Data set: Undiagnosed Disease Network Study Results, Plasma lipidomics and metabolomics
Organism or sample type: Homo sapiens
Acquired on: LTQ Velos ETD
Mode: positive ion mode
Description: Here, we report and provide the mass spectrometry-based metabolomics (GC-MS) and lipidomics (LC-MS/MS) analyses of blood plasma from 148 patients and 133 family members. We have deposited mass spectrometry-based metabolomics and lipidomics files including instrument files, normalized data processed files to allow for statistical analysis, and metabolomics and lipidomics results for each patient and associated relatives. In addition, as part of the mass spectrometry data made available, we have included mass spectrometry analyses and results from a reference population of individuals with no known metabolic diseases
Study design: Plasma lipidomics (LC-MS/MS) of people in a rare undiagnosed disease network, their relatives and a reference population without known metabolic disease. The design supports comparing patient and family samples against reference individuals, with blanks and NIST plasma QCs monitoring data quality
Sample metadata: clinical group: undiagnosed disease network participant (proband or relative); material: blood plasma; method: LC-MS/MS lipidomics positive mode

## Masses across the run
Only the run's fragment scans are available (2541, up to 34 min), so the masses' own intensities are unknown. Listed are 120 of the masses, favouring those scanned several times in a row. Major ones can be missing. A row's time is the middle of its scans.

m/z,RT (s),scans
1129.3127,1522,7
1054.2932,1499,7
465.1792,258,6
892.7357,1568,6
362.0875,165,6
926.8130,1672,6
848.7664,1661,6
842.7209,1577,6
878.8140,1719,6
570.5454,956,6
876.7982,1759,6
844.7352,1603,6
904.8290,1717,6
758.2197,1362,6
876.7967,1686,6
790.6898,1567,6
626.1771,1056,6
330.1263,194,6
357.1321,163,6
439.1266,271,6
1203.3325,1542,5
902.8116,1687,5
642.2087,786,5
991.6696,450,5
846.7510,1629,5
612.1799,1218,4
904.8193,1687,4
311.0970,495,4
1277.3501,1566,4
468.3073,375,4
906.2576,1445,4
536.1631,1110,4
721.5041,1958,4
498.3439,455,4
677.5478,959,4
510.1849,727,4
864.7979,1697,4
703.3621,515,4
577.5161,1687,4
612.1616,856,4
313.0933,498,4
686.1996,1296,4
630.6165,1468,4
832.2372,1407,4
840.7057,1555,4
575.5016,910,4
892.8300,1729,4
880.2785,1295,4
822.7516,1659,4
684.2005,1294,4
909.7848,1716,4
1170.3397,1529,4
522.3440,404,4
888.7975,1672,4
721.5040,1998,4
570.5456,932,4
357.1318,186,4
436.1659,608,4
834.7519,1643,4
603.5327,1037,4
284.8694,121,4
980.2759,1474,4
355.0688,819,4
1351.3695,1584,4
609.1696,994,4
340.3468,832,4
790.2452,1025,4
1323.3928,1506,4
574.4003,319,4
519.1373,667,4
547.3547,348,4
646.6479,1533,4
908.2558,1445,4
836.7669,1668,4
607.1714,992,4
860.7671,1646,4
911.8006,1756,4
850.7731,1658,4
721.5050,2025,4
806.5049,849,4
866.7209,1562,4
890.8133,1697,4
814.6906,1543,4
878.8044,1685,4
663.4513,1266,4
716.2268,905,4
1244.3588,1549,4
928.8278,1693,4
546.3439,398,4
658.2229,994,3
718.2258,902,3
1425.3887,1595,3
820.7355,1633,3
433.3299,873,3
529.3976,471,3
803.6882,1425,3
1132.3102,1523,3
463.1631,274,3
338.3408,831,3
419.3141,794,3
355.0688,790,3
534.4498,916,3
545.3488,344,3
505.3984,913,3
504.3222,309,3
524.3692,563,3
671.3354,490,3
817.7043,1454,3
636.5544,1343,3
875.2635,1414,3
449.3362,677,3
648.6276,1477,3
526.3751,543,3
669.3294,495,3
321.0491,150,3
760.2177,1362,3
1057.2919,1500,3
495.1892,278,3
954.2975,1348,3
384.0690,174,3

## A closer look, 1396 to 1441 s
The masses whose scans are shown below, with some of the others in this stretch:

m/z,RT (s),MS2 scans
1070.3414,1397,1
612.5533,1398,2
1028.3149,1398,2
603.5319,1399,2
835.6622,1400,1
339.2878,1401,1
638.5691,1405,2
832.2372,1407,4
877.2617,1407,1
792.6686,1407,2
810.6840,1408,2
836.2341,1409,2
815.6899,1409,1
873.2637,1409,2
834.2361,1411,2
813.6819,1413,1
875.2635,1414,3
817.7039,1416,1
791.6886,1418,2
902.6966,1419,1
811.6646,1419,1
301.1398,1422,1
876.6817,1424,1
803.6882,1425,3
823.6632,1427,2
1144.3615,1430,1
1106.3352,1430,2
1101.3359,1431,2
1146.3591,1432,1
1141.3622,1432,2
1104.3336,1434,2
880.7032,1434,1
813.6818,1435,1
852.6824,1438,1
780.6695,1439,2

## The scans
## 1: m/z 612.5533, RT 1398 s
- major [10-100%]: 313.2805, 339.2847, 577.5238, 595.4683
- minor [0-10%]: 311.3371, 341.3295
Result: Best ion formula, uncertain: C37H74NO5+. A better scan would help confirm this. Much of the strong signal is not assigned to this ion.

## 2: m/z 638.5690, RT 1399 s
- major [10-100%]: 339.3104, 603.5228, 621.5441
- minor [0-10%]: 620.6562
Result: Best ion formula, uncertain: C39H76NO5+.

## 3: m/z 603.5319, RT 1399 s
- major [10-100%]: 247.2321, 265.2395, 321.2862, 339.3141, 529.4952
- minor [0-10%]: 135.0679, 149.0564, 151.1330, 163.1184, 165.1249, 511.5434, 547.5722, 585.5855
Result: Best ion formula, uncertain: C39H71O4+. A better scan would help confirm this. Much of the strong signal is not assigned to this ion.

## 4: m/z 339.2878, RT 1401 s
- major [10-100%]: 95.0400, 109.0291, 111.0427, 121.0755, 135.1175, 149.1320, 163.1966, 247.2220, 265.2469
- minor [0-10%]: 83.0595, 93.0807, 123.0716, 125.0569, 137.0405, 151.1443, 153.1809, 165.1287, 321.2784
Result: Best ion formula, uncertain: C21H39O3+. A better scan would help confirm this. Much of the strong signal is not assigned to this ion.

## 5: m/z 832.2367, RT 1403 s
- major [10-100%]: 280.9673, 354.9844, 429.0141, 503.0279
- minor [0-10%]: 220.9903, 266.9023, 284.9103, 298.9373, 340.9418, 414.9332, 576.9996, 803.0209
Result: Likely siloxane background ion. A better scan would help confirm this. Confidence 0.93.

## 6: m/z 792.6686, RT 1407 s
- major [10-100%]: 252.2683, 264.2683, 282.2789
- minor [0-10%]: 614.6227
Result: Likely the lipid HexCer 42:2;O2 (C48H91NO8, [M+H-H2O]+). Confidence 0.82.
Peak assignments:
  252.2683 = C17H34N+
  264.2683 = C18H34N+
  282.2789 = C18H36NO+
  614.6227 = C42H80NO+

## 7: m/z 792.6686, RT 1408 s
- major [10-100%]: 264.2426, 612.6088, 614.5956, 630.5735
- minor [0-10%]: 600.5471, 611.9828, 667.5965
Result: Tentatively the lipid HexCer 42:2;O2 (C48H91NO8, [M+H-H2O]+). Confidence 0.67.
Peak assignments:
  612.6088 = C42H78NO+
  630.5735 = C45H74O+•

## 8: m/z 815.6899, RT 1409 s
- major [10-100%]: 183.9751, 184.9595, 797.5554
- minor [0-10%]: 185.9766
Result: Best ion formula, uncertain: C47H94N2O6P+. What was isolated is the M+2 isotope of that ion.

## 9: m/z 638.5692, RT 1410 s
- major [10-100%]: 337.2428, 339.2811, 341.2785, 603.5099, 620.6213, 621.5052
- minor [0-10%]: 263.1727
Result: Best ion formula, uncertain: C39H76NO5+. Much of the strong signal is not assigned to this ion.

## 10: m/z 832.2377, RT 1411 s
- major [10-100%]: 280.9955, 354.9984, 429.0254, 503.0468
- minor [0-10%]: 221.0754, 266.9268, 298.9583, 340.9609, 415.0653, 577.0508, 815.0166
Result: Likely siloxane background ion. A better scan would help confirm this. Confidence 0.93.

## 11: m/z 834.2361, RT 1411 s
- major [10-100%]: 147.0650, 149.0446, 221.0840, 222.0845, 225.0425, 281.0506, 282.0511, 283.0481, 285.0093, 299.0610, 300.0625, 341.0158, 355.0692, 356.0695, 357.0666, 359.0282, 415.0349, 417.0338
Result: By mass alone: 149.0446 C5H9O5+, 147.0650 C6H11O4+.

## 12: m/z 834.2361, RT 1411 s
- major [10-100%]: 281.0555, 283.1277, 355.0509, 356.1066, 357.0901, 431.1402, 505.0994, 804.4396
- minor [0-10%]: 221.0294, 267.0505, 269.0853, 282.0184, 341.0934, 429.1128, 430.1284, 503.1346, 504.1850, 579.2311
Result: Likely siloxane background ion. A better scan would help confirm this. Confidence 0.93.

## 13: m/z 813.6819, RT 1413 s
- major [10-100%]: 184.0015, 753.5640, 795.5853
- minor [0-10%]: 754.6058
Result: Best ion formula, uncertain: C47H94N2O6P+.

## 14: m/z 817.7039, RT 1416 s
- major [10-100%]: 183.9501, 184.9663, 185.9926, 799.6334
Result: Best ion formula, uncertain: C47H96N2O6P+. What was isolated is the M+2 isotope of that ion.

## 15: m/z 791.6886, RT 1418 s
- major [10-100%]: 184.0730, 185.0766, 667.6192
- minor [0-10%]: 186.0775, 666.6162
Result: Likely the lipid SM 40:0;O2 (C45H93N2O6P, [M+H]+). What was isolated is the M+2 isotope of that ion. Confidence 0.71.

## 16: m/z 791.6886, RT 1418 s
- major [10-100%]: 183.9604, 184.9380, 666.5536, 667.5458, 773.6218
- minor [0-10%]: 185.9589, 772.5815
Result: Best ion formula, uncertain: C45H94N2O6P+. What was isolated is the M+2 isotope of that ion.

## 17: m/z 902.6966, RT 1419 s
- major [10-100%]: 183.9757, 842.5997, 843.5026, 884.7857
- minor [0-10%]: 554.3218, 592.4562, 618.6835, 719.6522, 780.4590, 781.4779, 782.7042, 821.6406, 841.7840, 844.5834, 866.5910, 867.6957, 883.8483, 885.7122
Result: Best ion formula, uncertain: C54H97NO7P+. A better scan would help confirm this.

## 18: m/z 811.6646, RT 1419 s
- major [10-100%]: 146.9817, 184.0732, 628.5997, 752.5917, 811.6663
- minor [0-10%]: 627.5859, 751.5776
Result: Likely the lipid SM 40:0;O2 (C45H93N2O6P, [M+Na]+). Confidence 0.77.
Peak assignments:
  146.9817 = C2H5NaO4P+
  752.5917 = C42H84NNaO6P+
  811.6663 = precursor

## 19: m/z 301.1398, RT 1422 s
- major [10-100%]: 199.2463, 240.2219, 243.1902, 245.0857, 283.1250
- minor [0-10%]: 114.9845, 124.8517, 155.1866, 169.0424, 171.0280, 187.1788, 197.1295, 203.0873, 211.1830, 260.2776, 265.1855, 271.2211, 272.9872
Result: Composition C16H22NaO4+; not identified further. This ion alone may not settle the call.

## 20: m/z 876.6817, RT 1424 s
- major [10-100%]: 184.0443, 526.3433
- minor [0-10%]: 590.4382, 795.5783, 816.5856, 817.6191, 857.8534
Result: Best ion formula, uncertain: C52H95NO7P+. A better scan would help confirm this.

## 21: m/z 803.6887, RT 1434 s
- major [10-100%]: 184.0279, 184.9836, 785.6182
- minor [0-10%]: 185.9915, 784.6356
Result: Best ion formula, uncertain: C46H94N2O6P+. What was isolated is the M+2 isotope of that ion. Confidence 0.66.

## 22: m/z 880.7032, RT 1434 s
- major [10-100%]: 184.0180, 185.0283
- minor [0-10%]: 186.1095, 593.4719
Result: Best ion formula, uncertain: C52H97NO7P+. What was isolated is the M+2 isotope of that ion.

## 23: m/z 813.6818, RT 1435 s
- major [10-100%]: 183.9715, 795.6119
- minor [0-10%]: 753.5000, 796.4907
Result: Composition C47H94N2O6P+; not identified further. A better scan would help confirm this. Much of the strong signal is not assigned to this ion.

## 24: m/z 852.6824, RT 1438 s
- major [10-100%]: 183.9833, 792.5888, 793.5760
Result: Best ion formula, uncertain: C50H95NO7P+. A better scan would help confirm this. Much of the strong signal is not assigned to this ion.

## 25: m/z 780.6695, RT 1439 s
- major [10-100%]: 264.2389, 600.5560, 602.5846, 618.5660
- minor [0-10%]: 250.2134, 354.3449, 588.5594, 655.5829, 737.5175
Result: Likely formula C47H91NO8 ([M+H-H2O]+, ion C47H90NO7+). A better scan would help confirm this. Confidence 0.92.
Peak assignments:
  600.5560 = C36H74NO5+
  602.5846 = C40H76NO2+
  618.5660 = C36H76NO6+

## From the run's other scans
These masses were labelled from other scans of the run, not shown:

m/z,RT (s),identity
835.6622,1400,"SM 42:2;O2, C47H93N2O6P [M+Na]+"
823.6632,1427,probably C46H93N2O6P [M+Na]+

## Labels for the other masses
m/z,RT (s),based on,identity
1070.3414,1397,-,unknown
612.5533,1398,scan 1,tentatively C37H74NO5+ (the spectrum may be mixed)
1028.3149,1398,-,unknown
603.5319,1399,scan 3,tentatively C39H71O4+ (the spectrum may be mixed)
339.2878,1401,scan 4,tentatively C21H39O3+ (the spectrum may be mixed)
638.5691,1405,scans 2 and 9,tentatively C39H76NO5+
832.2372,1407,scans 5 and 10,probably a siloxane background ion
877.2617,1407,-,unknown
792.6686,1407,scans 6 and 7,"likely HexCer 42:2;O2, C48H91NO8 [M+H-H2O]+"
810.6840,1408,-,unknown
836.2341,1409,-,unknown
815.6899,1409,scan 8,perhaps an isotope peak of C47H94N2O6P+
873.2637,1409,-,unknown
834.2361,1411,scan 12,probably a siloxane background ion
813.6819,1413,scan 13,tentatively C47H94N2O6P+
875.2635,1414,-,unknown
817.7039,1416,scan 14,perhaps an isotope peak of C47H96N2O6P+
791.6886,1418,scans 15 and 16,perhaps an isotope peak of C45H94N2O6P+
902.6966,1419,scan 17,tentatively C54H97NO7P+
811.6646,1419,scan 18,"likely SM 40:0;O2, C45H93N2O6P [M+Na]+"
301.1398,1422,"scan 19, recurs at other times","probably C16H22NaO4+ (perhaps background, or a peak's tail)"
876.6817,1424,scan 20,tentatively C52H95NO7P+
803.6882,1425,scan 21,perhaps an isotope peak of C46H94N2O6P+
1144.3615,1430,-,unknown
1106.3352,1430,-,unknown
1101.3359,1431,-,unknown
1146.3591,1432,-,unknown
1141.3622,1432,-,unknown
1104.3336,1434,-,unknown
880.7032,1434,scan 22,perhaps an isotope peak of C52H97NO7P+
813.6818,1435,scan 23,probably C47H94N2O6P+ (the spectrum may be mixed)
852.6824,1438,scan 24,tentatively C50H95NO7P+ (the spectrum may be mixed)
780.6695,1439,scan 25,probably C47H91NO8 [M+H-H2O]+